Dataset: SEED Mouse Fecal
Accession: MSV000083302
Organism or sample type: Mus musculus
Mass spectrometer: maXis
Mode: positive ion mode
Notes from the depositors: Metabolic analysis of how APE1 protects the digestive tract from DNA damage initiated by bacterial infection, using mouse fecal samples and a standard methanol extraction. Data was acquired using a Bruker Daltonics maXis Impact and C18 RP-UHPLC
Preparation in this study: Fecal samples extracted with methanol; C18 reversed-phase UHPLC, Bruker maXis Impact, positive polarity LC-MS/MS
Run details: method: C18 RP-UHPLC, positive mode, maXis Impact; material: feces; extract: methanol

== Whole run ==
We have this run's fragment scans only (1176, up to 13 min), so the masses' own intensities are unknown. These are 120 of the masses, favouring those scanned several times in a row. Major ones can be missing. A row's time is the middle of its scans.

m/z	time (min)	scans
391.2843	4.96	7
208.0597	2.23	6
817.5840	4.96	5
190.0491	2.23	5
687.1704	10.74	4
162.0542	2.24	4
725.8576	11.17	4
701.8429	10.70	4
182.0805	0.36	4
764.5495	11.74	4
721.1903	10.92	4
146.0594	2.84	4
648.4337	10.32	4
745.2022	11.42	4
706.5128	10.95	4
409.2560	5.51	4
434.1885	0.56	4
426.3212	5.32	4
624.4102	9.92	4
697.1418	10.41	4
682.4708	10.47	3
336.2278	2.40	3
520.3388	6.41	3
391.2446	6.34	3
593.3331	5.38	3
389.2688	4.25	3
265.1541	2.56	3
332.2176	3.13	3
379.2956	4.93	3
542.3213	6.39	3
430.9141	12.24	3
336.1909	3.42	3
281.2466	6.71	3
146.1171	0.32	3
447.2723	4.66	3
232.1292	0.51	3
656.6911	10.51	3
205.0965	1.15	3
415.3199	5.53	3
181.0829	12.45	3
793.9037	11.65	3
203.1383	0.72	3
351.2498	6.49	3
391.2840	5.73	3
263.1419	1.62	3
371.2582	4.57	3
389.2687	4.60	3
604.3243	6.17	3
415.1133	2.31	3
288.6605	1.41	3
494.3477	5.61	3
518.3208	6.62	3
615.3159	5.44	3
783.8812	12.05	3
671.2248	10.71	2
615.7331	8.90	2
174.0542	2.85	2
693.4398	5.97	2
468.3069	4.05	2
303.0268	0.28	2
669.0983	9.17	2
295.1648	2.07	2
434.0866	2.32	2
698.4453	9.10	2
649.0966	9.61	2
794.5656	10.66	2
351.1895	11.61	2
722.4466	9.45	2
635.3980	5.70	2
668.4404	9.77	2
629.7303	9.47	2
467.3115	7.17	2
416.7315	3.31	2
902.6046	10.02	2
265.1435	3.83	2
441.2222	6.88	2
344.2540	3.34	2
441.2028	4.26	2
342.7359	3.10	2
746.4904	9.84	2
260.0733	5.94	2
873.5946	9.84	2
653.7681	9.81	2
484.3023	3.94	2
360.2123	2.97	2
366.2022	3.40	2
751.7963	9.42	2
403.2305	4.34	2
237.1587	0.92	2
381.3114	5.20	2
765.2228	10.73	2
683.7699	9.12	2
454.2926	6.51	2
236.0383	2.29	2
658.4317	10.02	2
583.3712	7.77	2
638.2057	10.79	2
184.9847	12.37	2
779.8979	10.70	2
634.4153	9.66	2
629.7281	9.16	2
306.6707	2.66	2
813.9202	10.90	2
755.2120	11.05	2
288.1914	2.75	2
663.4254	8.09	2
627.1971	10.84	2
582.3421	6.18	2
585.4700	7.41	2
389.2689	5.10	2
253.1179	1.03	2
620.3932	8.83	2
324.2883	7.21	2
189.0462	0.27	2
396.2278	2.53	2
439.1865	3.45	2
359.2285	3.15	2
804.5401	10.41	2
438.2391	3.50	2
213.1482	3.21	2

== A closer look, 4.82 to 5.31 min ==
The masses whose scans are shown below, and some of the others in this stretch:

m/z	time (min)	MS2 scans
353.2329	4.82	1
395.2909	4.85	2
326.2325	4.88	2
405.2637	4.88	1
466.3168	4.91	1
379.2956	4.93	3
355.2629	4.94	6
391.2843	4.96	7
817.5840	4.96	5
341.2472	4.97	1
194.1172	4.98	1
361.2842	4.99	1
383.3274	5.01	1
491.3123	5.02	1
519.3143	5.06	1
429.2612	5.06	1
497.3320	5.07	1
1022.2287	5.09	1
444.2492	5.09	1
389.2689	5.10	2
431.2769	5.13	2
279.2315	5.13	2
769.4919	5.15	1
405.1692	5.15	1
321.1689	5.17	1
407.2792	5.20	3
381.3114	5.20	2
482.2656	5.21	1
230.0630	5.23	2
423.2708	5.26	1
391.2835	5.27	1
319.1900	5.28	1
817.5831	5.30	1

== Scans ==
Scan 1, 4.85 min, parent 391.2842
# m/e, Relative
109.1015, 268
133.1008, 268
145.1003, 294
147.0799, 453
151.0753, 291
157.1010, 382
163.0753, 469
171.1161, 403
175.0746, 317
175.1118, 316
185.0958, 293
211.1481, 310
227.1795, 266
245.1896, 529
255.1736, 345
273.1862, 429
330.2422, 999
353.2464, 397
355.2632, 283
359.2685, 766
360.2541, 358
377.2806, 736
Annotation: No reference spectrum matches. No formula scored well. Losses from the precursor: 2 H2O to 355.2632. By mass alone: 171.1161 C13H15+, 157.1010 C12H13+, 145.1003 C11H13+, 133.1008 C10H13+, 109.1015 C8H13+.

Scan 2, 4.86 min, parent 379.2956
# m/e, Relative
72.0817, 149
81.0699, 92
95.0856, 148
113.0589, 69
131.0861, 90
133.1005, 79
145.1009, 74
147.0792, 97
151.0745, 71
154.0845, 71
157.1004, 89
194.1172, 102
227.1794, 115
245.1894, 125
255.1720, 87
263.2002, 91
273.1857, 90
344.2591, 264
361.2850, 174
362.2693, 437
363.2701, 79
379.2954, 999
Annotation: The ion is C22H39N2O3+. A better scan would help confirm this. Confidence 0.93.
Peaks: 81.0699: C6H9+; 95.0856: C7H11+; 113.0589: C6H9O2+; 133.1005: C10H13+; 145.1009: C11H13+; 147.0792: C10H11O+; 151.0745: C9H11O2+; 157.1004: C12H13+; 194.1172: C11H16NO2+; 245.1894: C17H25O+; 263.2002: C17H27O2+; 344.2591: C22H34NO2+ (loss of H2O + NH3); 361.2850: C22H37N2O2+ (loss of H2O); 362.2693: C22H36NO3+ (loss of NH3); 379.2954: C22H39N2O3+ (precursor)

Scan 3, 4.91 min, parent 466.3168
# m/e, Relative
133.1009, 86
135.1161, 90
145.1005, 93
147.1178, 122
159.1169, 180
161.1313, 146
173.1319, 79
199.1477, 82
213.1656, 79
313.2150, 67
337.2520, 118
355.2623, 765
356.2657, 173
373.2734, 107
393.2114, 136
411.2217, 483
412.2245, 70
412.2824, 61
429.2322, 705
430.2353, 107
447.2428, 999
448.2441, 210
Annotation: The ion is C26H44NO6+. Some main peaks are unassigned, so the spectrum may be mixed.

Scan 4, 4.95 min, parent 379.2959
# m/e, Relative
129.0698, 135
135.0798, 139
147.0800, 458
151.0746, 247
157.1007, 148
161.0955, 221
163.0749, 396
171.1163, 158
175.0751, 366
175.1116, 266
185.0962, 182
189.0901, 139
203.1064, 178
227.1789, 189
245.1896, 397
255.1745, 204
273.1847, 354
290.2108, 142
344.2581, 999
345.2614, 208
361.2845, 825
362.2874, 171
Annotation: Likely formula C22H38N2O3 ([M+H]+, ion C22H39N2O3+). Confidence 0.77.
Peaks: 129.0698: C10H9+; 135.0798: C9H11O+; 147.0800: C10H11O+; 151.0746: C9H11O2+; 157.1007: C12H13+; 161.0955: C11H13O+; 163.0749: C10H11O2+; 171.1163: C13H15+; 175.0751: C11H11O2+; 175.1116: C12H15O+; 185.0962: C13H13O+; 189.0901: C12H13O2+; 203.1064: C13H15O2+; 245.1896: C17H25O+; 290.2108: C18H28NO2+ (loss of C4H11NO); 344.2581: C22H34NO2+ (loss of H2O + NH3); 361.2845: C22H37N2O2+ (loss of H2O)

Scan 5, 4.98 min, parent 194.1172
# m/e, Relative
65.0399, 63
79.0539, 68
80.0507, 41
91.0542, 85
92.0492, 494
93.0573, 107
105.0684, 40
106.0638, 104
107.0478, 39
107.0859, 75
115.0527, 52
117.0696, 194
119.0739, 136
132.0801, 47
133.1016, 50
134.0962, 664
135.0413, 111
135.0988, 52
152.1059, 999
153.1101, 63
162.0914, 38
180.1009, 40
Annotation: [M+H]+ of C11H15NO2, probably fusaric acid methyl ester, CCCCc1ccc(C(=O)OC)nc1. Confidence 0.77. Likely class: Pyridines and derivatives.
Chance of each structure for C11H15NO2 [M+H]+: fusaric acid methyl ester, CCCCc1ccc(C(=O)OC)nc1, p=77%; other, p=23%
Peaks: 79.0539: C6H7+; 91.0542: C7H7+; 92.0492: C6H6N+; 93.0573: C6H7N+•; 106.0638: C7H8N+ (loss of C4H8O2); 107.0859: C8H11+ (loss of C3H5NO2); 115.0527: C9H7+; 117.0696: C9H9+ (loss of C2H7NO2); 132.0801: C9H10N+ (loss of C2H6O2); 133.1016: C10H13+ (loss of CH3NO2); 134.0962: C9H12N+ (piece *c1ccc(CCCC)cn1); 152.1059: C9H14NO+ (loss of C2H2O); 180.1009: C10H14NO2+ (loss of CH2)

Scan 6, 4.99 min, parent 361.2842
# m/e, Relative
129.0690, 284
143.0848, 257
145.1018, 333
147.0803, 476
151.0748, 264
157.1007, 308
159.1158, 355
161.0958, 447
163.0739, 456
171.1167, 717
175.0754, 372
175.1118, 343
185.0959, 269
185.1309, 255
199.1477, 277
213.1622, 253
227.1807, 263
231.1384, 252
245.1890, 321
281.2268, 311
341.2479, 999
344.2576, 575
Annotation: Appears at about the same time as scan 4, and together they fit one molecule, C22H38N2O3, as [M+H]+ there and [M+H-H2O]+ here. The ion is then C22H37N2O2+.
Peaks: 129.0690: C10H9+; 143.0848: C11H11+; 147.0803: C10H11O+; 151.0748: C9H11O2+; 157.1007: C12H13+; 159.1158: C12H15+; 161.0958: C11H13O+; 163.0739: C10H11O2+; 171.1167: C13H15+; 175.0754: C11H11O2+; 175.1118: C12H15O+; 185.0959: C13H13O+; 185.1309: C14H17+; 199.1477: C15H19+; 213.1622: C16H21+; 231.1384: C15H19O2+; 245.1890: C17H25O+; 281.2268: C21H29+; 344.2576: C22H34NO2+ (loss of NH3)

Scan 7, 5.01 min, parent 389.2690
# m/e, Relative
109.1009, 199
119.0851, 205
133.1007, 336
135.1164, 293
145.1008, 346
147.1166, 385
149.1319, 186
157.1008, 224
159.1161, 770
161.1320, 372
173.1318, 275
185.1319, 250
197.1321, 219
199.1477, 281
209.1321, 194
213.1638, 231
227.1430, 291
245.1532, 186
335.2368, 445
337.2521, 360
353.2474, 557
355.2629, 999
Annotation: The ion is C24H37O4+. Confidence 1.00. Likely class: Steroids and steroid derivatives.
Peaks: 109.1009: C8H13+; 119.0851: C9H11+; 133.1007: C10H13+; 135.1164: C10H15+; 145.1008: C11H13+; 147.1166: C11H15+; 149.1319: C11H17+; 157.1008: C12H13+; 159.1161: C12H15+; 161.1320: C12H17+; 173.1318: C13H17+; 185.1319: C14H17+; 197.1321: C15H17+; 199.1477: C15H19+; 209.1321: C16H17+; 213.1638: C16H21+; 227.1430: C16H19O+; 245.1532: C16H21O2+; 335.2368: C24H31O+ (loss of 3 H2O); 353.2474: C24H33O2+ (loss of 2 H2O)

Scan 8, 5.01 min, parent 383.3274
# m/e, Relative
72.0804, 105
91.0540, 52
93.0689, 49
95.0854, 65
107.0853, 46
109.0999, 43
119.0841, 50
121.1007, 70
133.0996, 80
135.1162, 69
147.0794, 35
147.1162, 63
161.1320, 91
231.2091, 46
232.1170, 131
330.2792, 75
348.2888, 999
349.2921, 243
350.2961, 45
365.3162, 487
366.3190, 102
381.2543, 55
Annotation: Likely formula C22H42N2O3 ([M+H]+, ion C22H43N2O3+). Confidence 0.84.
Peaks: 72.0804: C4H10N+; 91.0540: C7H7+; 93.0689: C7H9+; 95.0854: C7H11+; 107.0853: C8H11+; 109.0999: C8H13+; 119.0841: C9H11+; 121.1007: C9H13+; 133.0996: C10H13+; 135.1162: C10H15+; 147.1162: C11H15+; 161.1320: C12H17+; 330.2792: C22H36NO+ (loss of 2 H2O + NH3); 348.2888: C22H38NO2+ (loss of H2O + NH3); 365.3162: C22H41N2O2+ (loss of H2O)

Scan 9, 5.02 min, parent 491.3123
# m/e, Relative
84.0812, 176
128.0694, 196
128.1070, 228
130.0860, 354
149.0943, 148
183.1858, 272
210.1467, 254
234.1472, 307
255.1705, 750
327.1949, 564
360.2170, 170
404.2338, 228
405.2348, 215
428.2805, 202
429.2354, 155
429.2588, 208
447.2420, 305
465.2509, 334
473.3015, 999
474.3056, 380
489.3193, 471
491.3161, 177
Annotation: Tentative composition C27H43N2O6+. A better scan would help confirm this. Confidence 0.75.
Peaks: 84.0812: C5H10N+; 128.0694: C6H10NO2+; 128.1070: C7H14NO+; 130.0860: C6H12NO2+; 183.1858: C11H23N2+; 210.1467: C12H20NO2+; 234.1472: C14H20NO2+; 255.1705: C13H23N2O3+; 327.1949: C21H27O3+; 360.2170: C21H30NO4+; 404.2338: C27H32O3+•; 405.2348: C22H33N2O5+ (loss of C5H10O); 428.2805: C26H38NO4+ (loss of CH5NO2); 429.2354: C24H33N2O5+; 429.2588: C26H37O5+ (loss of CH6N2O); 473.3015: C27H41N2O5+ (loss of H2O)

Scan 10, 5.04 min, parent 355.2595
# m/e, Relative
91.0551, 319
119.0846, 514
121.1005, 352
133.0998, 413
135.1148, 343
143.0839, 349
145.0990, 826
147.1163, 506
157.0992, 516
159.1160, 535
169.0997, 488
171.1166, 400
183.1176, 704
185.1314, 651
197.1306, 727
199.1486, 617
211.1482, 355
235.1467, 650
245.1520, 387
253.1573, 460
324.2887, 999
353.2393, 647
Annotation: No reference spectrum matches. No formula scored well. By mass alone: 159.1160 C12H15+, 147.1163 C11H15+, 121.1005 C9H13+, 119.0846 C9H11+.

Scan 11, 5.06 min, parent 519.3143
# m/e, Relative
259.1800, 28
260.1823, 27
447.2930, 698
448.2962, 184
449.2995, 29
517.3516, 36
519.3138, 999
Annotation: Tentative composition C24H48NaO10+. Another ion of the same compound would help confirm this. Confidence 0.70.

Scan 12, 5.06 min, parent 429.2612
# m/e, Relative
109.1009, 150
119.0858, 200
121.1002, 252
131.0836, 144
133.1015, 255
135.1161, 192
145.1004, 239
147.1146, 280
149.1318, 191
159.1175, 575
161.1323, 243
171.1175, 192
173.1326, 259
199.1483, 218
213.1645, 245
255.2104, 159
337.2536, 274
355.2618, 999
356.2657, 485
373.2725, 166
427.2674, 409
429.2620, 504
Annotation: Tentative composition C24H38NaO5+. A better scan would help confirm this. Confidence 0.83.
Peaks: 109.1009: C8H13+; 119.0858: C9H11+; 121.1002: C9H13+; 133.1015: C10H13+; 135.1161: C10H15+; 145.1004: C11H13+; 149.1318: C11H17+; 161.1323: C12H17+; 173.1326: C13H17+; 199.1483: C15H19+; 255.2104: C19H27+; 355.2618: C24H35O2+; 429.2620: C24H38NaO5+ (precursor)

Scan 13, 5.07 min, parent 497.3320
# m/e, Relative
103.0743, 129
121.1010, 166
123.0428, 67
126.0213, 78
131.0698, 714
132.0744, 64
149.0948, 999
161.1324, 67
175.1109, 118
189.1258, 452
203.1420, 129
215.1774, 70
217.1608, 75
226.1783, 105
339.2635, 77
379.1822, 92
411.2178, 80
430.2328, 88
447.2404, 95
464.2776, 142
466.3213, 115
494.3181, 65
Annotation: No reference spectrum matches. No formula scored well. By mass alone: 161.1324 C12H17+, 121.1010 C9H13+.

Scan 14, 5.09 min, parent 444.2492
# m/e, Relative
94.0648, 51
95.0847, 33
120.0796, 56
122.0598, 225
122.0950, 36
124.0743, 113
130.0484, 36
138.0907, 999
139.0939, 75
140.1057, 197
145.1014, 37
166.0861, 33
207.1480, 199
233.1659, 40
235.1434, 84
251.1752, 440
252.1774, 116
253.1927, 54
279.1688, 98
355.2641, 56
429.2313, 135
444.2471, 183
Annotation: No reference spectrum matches. No formula scored well. By mass alone: 120.0796 C8H10N+, 94.0648 C6H8N+.

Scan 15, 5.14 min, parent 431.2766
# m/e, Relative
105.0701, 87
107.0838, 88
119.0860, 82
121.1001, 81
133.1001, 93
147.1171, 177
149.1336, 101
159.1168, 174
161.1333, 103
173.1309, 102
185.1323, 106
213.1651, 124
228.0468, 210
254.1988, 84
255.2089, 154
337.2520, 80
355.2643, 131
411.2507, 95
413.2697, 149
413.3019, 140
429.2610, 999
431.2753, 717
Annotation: Tentative composition C24H40NaO5+.

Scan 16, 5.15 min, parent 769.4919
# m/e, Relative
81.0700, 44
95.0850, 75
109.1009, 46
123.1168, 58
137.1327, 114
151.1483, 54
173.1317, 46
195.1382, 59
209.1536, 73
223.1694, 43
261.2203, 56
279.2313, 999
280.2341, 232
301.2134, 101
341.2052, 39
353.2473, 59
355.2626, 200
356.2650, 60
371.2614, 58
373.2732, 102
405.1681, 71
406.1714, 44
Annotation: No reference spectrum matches. No formula scored well. By mass alone: 151.1483 C11H19+, 137.1327 C10H17+, 123.1168 C9H15+, 95.0850 C7H11+.

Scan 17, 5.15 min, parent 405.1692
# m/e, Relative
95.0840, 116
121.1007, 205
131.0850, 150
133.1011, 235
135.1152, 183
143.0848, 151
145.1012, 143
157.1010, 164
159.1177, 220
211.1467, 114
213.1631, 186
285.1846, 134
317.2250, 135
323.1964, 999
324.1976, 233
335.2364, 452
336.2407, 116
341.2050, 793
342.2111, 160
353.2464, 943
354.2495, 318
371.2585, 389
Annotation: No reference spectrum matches. No formula scored well. By mass alone: 157.1010 C12H13+, 145.1012 C11H13+, 143.0848 C11H11+, 133.1011 C10H13+, 131.0850 C10H11+, 121.1007 C9H13+.

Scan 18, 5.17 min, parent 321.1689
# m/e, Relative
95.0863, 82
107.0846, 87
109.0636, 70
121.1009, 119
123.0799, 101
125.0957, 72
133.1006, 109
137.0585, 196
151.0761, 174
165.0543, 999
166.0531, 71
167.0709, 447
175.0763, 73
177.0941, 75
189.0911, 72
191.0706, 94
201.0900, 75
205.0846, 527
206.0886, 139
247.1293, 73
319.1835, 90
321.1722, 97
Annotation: Tentative composition C18H25O5+. Confidence 0.64.
Peaks: 107.0846: C8H11+; 109.0636: C7H9O+; 121.1009: C9H13+; 123.0799: C8H11O+; 125.0957: C8H13O+; 133.1006: C10H13+; 137.0585: C8H9O2+; 165.0543: C9H9O3+; 189.0911: C12H13O2+; 191.0706: C11H11O3+; 201.0900: C13H13O2+; 205.0846: C12H13O3+

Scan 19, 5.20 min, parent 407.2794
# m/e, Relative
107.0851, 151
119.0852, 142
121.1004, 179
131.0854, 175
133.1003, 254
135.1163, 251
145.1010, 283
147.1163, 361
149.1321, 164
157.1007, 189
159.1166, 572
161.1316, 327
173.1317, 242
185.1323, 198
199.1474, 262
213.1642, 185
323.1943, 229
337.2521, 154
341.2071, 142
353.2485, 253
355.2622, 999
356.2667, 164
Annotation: The ion is C24H39O5+. Confidence 1.00. Likely class: Steroids and steroid derivatives.
Peaks: 107.0851: C8H11+; 119.0852: C9H11+; 121.1004: C9H13+; 131.0854: C10H11+; 133.1003: C10H13+; 135.1163: C10H15+; 145.1010: C11H13+; 147.1163: C11H15+; 149.1321: C11H17+; 157.1007: C12H13+; 159.1166: C12H15+; 161.1316: C12H17+; 173.1317: C13H17+; 185.1323: C14H17+; 199.1474: C15H19+; 213.1642: C16H21+; 353.2485: C24H33O2+ (loss of 3 H2O)

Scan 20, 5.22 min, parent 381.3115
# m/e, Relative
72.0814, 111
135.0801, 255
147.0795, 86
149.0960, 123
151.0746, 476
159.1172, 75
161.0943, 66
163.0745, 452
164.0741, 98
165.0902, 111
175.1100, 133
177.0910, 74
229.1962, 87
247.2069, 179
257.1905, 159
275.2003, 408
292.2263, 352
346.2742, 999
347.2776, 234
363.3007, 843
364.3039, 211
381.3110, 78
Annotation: Tentative composition C22H41N2O3+. Confidence 0.55.
Peaks: 72.0814: C4H10N+; 135.0801: C9H11O+; 147.0795: C10H11O+; 149.0960: C10H13O+; 151.0746: C9H11O2+; 159.1172: C12H15+; 161.0943: C11H13O+; 163.0745: C10H11O2+; 165.0902: C10H13O2+; 175.1100: C12H15O+; 177.0910: C11H13O2+; 292.2263: C18H30NO2+ (loss of C4H11NO); 346.2742: C22H36NO2+ (loss of H2O + NH3); 363.3007: C22H39N2O2+ (loss of H2O); 381.3110: C22H41N2O3+ (precursor)

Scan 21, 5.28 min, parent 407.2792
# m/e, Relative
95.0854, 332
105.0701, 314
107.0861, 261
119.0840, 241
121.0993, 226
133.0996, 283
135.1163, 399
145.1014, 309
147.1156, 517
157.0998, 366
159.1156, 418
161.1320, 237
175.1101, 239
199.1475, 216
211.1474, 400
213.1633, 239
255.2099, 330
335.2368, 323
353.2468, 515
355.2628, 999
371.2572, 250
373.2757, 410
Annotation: The ion is C24H39O5+. Confidence 1.00. Likely class: Steroids and steroid derivatives.
Peaks: 95.0854: C7H11+; 105.0701: C8H9+; 107.0861: C8H11+; 119.0840: C9H11+; 133.0996: C10H13+; 135.1163: C10H15+; 145.1014: C11H13+; 147.1156: C11H15+; 157.0998: C12H13+; 159.1156: C12H15+; 161.1320: C12H17+; 175.1101: C12H15O+; 199.1475: C15H19+; 211.1474: C16H19+; 213.1633: C16H21+; 255.2099: C19H27+; 335.2368: C24H31O+; 353.2468: C24H33O2+ (loss of 3 H2O); 371.2572: C24H35O3+ (loss of 2 H2O)

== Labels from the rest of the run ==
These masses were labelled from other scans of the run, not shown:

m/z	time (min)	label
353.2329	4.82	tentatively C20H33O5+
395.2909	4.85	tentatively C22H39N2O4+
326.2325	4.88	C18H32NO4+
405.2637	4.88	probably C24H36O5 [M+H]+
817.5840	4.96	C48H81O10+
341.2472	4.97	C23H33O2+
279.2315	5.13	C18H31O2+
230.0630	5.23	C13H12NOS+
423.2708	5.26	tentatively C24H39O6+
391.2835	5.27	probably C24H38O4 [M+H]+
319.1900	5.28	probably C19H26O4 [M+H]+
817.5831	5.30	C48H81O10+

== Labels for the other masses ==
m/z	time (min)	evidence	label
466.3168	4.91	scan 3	probably C26H44NO6+ (the spectrum may be mixed)
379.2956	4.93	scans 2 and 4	probably C22H38N2O3 [M+H]+
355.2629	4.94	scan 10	not assigned
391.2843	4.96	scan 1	not assigned
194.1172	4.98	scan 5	likely fusaric acid methyl ester, C11H15NO2 [M+H]+
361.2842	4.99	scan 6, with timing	probably [M+H-H2O]+ of the molecule that gives 379.2956 (C22H38N2O3)
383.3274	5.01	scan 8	probably C22H42N2O3 [M+H]+
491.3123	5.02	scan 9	tentatively C27H43N2O6+
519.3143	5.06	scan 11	tentatively C24H48NaO10+
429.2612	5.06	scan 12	tentatively C24H38NaO5+
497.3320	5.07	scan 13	not assigned
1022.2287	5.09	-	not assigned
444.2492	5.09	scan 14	not assigned
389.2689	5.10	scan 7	C24H37O4+
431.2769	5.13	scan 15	tentatively C24H40NaO5+
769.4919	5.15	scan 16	not assigned
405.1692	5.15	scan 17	not assigned
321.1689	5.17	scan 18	tentatively C18H25O5+
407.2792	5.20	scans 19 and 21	C24H39O5+
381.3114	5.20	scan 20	tentatively C22H41N2O3+
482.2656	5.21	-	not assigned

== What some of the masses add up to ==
- At 4.93 min, 2 masses probably come from one molecule, C22H38N2O3: 379.2956 [M+H]+ and 361.2842 [M+H-H2O]+.